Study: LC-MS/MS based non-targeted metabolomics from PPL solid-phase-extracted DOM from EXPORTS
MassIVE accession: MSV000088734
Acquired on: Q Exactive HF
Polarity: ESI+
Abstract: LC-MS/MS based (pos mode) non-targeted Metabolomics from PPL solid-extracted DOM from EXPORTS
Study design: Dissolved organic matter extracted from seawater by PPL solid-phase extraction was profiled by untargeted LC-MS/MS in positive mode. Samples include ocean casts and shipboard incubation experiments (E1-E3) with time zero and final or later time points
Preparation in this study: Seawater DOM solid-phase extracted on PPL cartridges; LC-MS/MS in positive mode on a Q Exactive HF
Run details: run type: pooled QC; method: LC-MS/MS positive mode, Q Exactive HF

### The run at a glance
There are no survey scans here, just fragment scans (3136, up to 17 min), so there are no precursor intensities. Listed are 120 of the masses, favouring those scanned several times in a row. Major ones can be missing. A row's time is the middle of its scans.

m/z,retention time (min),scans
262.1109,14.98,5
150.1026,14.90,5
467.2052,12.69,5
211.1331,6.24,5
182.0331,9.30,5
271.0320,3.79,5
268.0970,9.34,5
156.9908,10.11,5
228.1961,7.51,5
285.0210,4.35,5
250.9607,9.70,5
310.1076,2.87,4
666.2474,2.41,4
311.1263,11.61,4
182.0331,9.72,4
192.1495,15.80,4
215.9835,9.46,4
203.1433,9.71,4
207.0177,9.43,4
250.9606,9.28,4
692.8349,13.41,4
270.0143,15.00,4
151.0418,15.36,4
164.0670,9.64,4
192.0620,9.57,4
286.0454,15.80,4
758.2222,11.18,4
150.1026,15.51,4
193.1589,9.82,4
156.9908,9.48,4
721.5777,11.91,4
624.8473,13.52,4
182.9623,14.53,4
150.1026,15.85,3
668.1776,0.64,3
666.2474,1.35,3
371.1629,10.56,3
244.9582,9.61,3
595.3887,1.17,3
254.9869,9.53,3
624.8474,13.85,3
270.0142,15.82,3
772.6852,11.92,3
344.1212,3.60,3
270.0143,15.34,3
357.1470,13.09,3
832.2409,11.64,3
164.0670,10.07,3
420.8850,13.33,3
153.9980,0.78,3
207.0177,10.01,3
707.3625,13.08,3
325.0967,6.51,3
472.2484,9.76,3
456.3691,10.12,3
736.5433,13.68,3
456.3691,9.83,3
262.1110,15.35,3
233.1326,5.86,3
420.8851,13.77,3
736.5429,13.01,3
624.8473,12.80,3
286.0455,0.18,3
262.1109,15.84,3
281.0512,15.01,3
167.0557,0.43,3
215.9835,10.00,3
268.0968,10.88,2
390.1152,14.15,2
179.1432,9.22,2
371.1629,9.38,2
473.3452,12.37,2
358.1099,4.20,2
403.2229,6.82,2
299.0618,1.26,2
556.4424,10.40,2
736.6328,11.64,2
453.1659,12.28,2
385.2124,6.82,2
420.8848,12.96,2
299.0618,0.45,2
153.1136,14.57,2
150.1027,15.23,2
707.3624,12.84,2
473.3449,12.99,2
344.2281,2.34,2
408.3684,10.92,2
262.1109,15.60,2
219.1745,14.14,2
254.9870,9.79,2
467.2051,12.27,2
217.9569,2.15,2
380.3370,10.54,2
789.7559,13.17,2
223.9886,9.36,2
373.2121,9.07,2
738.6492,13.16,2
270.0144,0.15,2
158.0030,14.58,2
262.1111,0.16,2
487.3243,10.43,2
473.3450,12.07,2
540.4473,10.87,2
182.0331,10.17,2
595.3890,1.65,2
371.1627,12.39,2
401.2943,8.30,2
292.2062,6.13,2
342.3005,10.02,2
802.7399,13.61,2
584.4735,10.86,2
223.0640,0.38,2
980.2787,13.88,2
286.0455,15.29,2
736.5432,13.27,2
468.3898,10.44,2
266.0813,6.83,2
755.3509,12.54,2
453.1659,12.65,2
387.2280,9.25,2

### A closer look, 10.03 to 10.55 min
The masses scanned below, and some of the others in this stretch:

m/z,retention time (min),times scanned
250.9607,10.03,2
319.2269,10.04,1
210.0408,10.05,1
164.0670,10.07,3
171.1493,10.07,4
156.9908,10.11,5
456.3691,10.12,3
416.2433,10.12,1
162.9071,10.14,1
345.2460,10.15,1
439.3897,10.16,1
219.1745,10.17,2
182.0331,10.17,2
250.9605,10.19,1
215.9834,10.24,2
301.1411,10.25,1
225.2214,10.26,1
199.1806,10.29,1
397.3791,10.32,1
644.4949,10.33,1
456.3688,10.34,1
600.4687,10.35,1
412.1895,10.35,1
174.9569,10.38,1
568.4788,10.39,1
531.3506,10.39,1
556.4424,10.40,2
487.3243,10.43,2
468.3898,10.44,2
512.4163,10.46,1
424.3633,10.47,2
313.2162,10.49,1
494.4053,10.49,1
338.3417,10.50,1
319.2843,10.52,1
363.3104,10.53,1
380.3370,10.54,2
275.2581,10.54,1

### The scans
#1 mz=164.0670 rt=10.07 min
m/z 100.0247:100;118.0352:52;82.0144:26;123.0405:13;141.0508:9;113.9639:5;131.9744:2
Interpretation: Reads as magnesium adduct ion (MgC6H10N3O+).

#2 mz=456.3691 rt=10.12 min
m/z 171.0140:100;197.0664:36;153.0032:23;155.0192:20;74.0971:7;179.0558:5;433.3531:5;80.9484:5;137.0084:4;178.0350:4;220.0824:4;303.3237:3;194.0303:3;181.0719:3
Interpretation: Best ion formula, uncertain: C26H50NO5+. A better scan would help confirm this. Some main peaks are unassigned, so the spectrum may be mixed.

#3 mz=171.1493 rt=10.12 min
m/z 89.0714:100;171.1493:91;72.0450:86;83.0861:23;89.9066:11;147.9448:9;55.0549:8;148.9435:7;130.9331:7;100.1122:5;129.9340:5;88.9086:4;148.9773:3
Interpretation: C9H19N2O+; most likely C9H18N2O as [M+H]+. No structure assigned.
Annotated peaks: 55.0549 C4H7+; 72.0450 C3H6NO+ loss of C6H13N; 83.0861 C6H11+ loss of C3H8N2O; 89.0714 C3H9N2O+ loss of C6H10; 100.1122 C6H14N+ loss of C3H5NO; 171.1493 precursor
Chance of each structure for C9H18N2O [M+H]+: 3-Cyclohexyl-1,1-dimethylurea, CN(C)C(=O)NC1CCCCC1: 0.14; something else: 0.86

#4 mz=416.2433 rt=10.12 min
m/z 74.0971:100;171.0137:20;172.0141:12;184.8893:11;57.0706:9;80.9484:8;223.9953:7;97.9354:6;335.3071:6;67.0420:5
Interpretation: Best ion formula, uncertain: C24H34NO5+. A better scan would help confirm this.
Annotated peaks: 57.0706 C4H9+; 74.0971 C4H12N+

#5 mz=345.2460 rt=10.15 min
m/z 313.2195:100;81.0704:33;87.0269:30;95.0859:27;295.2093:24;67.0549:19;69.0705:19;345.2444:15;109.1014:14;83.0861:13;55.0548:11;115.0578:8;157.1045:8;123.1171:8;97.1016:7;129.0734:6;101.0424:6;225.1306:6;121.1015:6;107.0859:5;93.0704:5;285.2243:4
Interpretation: Neutral losses: CH4O to 313.2195. Formula candidates: C19H37O3S+ 0.87. If C19H37O3S+: peaks explained: 313.2195 C18H33O2S+, 295.2093 C18H31OS+, 157.1045 C9H17S+, 129.0734 C7H13S+, 123.1171 C9H15+, 121.1015 C9H13+, 115.0578 C6H11S+, 109.1014 C8H13+, 107.0859 C8H11+, 101.0424 C5H9S+, 97.1016 C7H13+, 95.0859 C7H11+, 93.0704 C7H9+, 87.0269 C4H7S+, 83.0861 C6H11+, 81.0704 C6H9+, 69.0705 C5H9+, 67.0549 C5H7+, 55.0548 C4H7+. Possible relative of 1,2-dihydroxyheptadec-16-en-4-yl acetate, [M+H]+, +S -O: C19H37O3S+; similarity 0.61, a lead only.

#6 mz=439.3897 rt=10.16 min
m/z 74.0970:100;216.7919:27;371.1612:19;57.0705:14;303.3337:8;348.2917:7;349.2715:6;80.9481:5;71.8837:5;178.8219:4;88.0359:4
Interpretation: Best ion formula, uncertain: C26H51N2O3+. A better scan would help confirm this.
Annotated peaks: 57.0705 C4H9+; 74.0970 C4H12N+

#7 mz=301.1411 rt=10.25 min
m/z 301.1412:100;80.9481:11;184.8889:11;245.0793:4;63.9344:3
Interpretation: Best ion formula, uncertain: C16H22NaO4+.

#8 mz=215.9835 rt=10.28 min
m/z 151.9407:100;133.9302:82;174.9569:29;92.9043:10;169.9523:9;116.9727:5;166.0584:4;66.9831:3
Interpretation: Reads as inorganic or metal-containing ion.

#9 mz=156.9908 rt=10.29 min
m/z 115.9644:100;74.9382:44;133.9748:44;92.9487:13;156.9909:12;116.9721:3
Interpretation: Reads as inorganic or metal-containing ion.

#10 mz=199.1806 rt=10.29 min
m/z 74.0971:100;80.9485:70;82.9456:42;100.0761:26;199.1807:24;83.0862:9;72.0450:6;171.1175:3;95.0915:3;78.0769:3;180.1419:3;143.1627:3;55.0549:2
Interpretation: C11H23N2O+; most likely C11H22N2O as [M+H]+. No structure assigned.
Annotated peaks: 72.0450 C3H6NO+; 74.0971 C4H12N+; 83.0862 C6H11+; 100.0761 C5H10NO+ loss of C6H13N; 199.1807 precursor
Chance of each structure for C11H22N2O [M+H]+: 3-cyclohexyl-1,1-diethylurea, CCN(CC)C(=O)NC1CCCCC1: 0.34; something else: 0.66

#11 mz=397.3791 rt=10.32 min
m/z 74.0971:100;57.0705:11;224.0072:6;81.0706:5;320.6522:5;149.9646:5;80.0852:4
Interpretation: Best ion formula, uncertain: C24H49N2O2+. A better scan would help confirm this.
Annotated peaks: 57.0705 C4H9+; 74.0971 C4H12N+; 81.0706 C6H9+
Chance of each structure for C24H48N2O2 [M+H]+: CCCCNC(=O)C(C)CC(O)C(N)CC1CCC(CCCC(C)(C)C)CC1: 0.18; CCCCNC(=O)C(C)CC(O)C(N)CC1CCCC(CCCC(C)(C)C)C1: 0.05; something else: 0.77

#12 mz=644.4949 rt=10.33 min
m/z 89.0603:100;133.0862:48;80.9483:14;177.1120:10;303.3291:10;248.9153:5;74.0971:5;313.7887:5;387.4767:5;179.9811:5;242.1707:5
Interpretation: [M+NH4]+ of C32H66O11; a weak lead is CCCCCCCCCCCCOCCOCCOCCOCCOCCOCCOCCOCCOCCOCCO or something close to it. Class: Organooxygen compounds.
Annotated peaks: 89.0603 C4H9O2+; 133.0862 C6H13O3+; 177.1120 C8H17O4+

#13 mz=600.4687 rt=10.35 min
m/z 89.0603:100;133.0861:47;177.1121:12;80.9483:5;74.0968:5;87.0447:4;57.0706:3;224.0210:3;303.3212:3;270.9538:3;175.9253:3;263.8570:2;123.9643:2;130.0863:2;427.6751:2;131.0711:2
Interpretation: Likely Polidocanol, CCCCCCCCCCCCOCCOCCOCCOCCOCCOCCOCCOCCOCCO or a close isomer (C30H62O10, [M+NH4]+).
Annotated peaks: 87.0447 C4H7O2+; 89.0603 C4H9O2+; 133.0861 C6H13O3+; 177.1121 C8H17O4+

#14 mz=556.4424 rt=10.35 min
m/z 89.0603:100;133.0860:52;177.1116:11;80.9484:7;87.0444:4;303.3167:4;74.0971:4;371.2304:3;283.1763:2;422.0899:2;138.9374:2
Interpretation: Likely Octaethylene glycol monododecyl ether, CCCCCCCCCCCCOCCOCCOCCOCCOCCOCCOCCOCCO or a close isomer (C28H58O9, [M+NH4]+). Class: Organooxygen compounds.
Annotated peaks: 87.0444 C4H7O2+; 89.0603 C4H9O2+; 133.0860 C6H13O3+

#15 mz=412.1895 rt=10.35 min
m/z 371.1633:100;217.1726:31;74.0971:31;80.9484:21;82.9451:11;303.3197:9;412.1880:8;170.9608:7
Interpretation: Low-mass fragments fit 74.0971 C4H12N+.

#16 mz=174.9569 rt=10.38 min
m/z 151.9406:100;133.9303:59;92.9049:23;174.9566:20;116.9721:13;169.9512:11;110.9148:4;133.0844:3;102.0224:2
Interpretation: Reads as inorganic or metal-containing ion.

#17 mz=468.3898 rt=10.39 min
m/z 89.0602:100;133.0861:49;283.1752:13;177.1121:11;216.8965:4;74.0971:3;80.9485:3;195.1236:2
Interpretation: C24H54NO7+; most likely C24H50O7 as [M+NH4]+. No structure assigned.
Annotated peaks: 283.1752 C12H27O7+
Chance of each structure for C24H50O7 [M+NH4]+: Hexaethylene glycol monododecyl ether, CCCCCCCCCCCCOCCOCCOCCOCCOCCOCCO: 0.15; CCCCCCCCCCC(C)OCCOCCOCCOCCOCCOCCO (in silico): 0.05; CCCCCCCC(CCCC)OCCOCCOCCOCCOCCOCCO: 0.04; something else: 0.76

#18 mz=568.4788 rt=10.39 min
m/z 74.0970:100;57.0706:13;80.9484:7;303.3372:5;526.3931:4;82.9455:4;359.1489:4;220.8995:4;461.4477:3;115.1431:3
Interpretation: Low-mass fragments fit 74.0970 C4H12N+, 57.0706 C4H9+.

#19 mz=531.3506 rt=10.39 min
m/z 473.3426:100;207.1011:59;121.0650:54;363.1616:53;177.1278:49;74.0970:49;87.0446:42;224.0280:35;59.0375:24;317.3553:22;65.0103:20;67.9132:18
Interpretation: Low-mass fragments fit 121.0650 C8H9O+, 87.0446 C4H7O2+, 74.0970 C4H12N+.

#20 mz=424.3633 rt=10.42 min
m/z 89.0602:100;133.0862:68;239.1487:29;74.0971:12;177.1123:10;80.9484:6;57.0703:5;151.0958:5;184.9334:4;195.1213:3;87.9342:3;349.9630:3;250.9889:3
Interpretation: Likely Laureth-5, CCCCCCCCCCCCOCCOCCOCCOCCOCCO or a close isomer (C22H46O6, [M+NH4]+).
Annotated peaks: 57.0703 C4H9+; 239.1487 C10H23O6+
Chance of each structure for C22H46O6 [M+NH4]+: Laureth-5, CCCCCCCCCCCCOCCOCCOCCOCCOCCO: 0.48; CCCCCCCCCCC(C)OCCOCCOCCOCCOCCO: 0.17; CCCCCCCCCC(CC)OCCOCCOCCOCCOCCO: 0.09; CCCCCCCC(CCCC)OCCOCCOCCOCCOCCO: 0.04; something else: 0.22

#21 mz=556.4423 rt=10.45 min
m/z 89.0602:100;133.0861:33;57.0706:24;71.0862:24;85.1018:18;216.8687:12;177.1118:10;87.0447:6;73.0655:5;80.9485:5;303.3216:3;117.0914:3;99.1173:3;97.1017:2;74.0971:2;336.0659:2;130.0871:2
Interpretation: Likely Octaethylene glycol monododecyl ether, CCCCCCCCCCCCOCCOCCOCCOCCOCCOCCOCCOCCO or a close isomer (C28H58O9, [M+NH4]+).
Annotated peaks: 57.0706 C4H9+; 71.0862 C5H11+; 73.0655 C4H9O+; 85.1018 C6H13+; 87.0447 C4H7O2+; 89.0602 C4H9O2+; 133.0861 C6H13O3+; 177.1118 C8H17O4+

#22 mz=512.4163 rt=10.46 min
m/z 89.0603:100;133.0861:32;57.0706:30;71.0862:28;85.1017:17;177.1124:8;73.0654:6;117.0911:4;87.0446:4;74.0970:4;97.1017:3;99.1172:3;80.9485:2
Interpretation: [M+NH4]+ of C26H54O8; a weak lead is Dodecylheptaglycol, CCCCCCCCCCCCOCCOCCOCCOCCOCCOCCOCCO or something close to it.
Annotated peaks: 57.0706 C4H9+; 71.0862 C5H11+; 73.0654 C4H9O+; 85.1017 C6H13+; 87.0446 C4H7O2+; 89.0603 C4H9O2+; 117.0911 C6H13O2+; 133.0861 C6H13O3+; 177.1124 C8H17O4+

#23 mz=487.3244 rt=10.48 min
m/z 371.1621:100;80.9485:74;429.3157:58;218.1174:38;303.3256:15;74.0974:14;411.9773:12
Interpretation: Composition C24H48NaO8+; not identified further. A better scan would help confirm this.

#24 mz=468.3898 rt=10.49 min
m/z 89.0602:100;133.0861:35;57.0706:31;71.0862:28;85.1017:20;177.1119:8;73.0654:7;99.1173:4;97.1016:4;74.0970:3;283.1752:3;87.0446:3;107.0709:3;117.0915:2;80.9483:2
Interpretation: [M+NH4]+ of C24H50O7; a weak lead is Hexaethylene glycol monododecyl ether, CCCCCCCCCCCCOCCOCCOCCOCCOCCOCCO or something close to it.
Annotated peaks: 57.0706 C4H9+; 71.0862 C5H11+; 73.0654 C4H9O+; 85.1017 C6H13+; 99.1173 C7H15+

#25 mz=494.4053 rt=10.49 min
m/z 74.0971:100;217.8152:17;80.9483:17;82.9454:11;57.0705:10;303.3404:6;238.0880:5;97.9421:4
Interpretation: Best ion formula, uncertain: C26H56NO7+. This ion alone may not settle the call.
Annotated peaks: 57.0705 C4H9+; 74.0971 C4H12N+

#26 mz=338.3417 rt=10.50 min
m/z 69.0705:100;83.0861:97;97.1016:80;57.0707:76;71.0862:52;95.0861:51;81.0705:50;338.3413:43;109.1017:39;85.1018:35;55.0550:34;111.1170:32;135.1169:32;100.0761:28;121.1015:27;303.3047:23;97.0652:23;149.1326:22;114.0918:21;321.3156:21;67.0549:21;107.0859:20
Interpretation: C22H43NO, seen as [M+H]+: FA 22:1 amide. Double-bond position and branching are not determined.
Annotated peaks: 55.0550 C4H7+; 57.0707 C4H9+; 67.0549 C5H7+; 69.0705 C5H9+; 71.0862 C5H11+; 81.0705 C6H9+; 83.0861 C6H11+; 85.1018 C6H13+; 95.0861 C7H11+; 97.0652 C6H9O+; 97.1016 C7H13+; 100.0761 C5H10NO+; 107.0859 C8H11+; 109.1017 C8H13+; 111.1170 C8H15+; 114.0918 C6H12NO+; 121.1015 C9H13+; 135.1169 C10H15+; 149.1326 C11H17+; 303.3047 C22H39+ loss of H2O + NH3; 321.3156 C22H41O+ loss of NH3; 338.3413 precursor

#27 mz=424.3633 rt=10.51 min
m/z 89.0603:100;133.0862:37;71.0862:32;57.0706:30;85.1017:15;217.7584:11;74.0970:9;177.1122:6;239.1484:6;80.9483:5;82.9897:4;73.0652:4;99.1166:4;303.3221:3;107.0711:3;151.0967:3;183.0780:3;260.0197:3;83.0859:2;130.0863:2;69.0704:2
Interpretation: [M+NH4]+ of C22H46O6; a weak lead is Laureth-5, CCCCCCCCCCCCOCCOCCOCCOCCOCCO or something close to it.
Annotated peaks: 57.0706 C4H9+; 71.0862 C5H11+; 85.1017 C6H13+

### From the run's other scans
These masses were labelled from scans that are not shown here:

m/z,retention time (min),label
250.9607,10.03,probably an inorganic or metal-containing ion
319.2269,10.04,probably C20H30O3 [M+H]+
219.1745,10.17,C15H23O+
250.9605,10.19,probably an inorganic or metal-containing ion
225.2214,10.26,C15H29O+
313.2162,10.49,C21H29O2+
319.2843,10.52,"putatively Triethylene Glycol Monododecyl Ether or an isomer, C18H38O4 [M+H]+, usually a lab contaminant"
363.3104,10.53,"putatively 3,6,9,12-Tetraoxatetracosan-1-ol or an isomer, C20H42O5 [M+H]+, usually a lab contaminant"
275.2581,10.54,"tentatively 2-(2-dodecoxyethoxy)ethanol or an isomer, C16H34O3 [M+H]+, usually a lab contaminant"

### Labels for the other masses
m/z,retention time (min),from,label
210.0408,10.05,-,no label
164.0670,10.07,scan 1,probably a magnesium adduct ion
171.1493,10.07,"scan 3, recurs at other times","probably C9H18N2O [M+H]+ (perhaps background, or a peak's tail)"
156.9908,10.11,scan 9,probably an inorganic or metal-containing ion
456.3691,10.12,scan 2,tentatively C26H50NO5+ (the spectrum may be mixed)
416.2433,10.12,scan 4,tentatively C24H34NO5+
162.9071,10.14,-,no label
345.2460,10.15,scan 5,no label
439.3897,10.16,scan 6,tentatively C26H51N2O3+
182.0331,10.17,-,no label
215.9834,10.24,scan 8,probably an inorganic or metal-containing ion
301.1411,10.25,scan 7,tentatively C16H22NaO4+
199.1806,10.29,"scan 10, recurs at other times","probably C11H22N2O [M+H]+ (perhaps background, or a peak's tail)"
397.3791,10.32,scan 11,tentatively C24H49N2O2+
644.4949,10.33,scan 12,"tentatively CCCCCCCCCCCCOCCOCCOCCOCCOCCOCCOCCOCCOCCOCCO or an isomer, C32H66O11 [M+NH4]+, usually a lab contaminant"
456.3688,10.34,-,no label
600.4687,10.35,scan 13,"likely Polidocanol or an isomer, C30H62O10 [M+NH4]+, usually a lab contaminant"
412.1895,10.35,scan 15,no label
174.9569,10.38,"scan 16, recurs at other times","probably an inorganic or metal-containing ion (perhaps background, or a peak's tail)"
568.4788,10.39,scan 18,no label
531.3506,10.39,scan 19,no label
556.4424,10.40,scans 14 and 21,"likely Octaethylene glycol monododecyl ether or an isomer, C28H58O9 [M+NH4]+, usually a lab contaminant"
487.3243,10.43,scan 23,probably C24H48NaO8+
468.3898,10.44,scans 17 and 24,"tentatively Hexaethylene glycol monododecyl ether or an isomer, C24H50O7 [M+NH4]+, usually a lab contaminant"
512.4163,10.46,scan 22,"tentatively Dodecylheptaglycol or an isomer, C26H54O8 [M+NH4]+, usually a lab contaminant"
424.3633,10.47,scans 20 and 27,"likely Laureth-5 or an isomer, C22H46O6 [M+NH4]+, usually a lab contaminant"
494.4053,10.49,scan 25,tentatively C26H56NO7+
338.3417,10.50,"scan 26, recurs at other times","putatively FA 22:1 amide, C22H43NO [M+H]+, usually a lab contaminant (perhaps background, or a peak's tail)"
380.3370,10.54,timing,"probably [M+NH4]+ of the molecule that gives 363.3104 (putatively 3,6,9,12-Tetraoxatetracosan-1-ol or an isomer), usually a lab contaminant"

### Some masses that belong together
- At 10.53 min, 2 masses probably come from one molecule, putatively 3,6,9,12-Tetraoxatetracosan-1-ol or an isomer (C20H42O5), usually a lab contaminant: 363.3104 [M+H]+ and 380.3370 [M+NH4]+.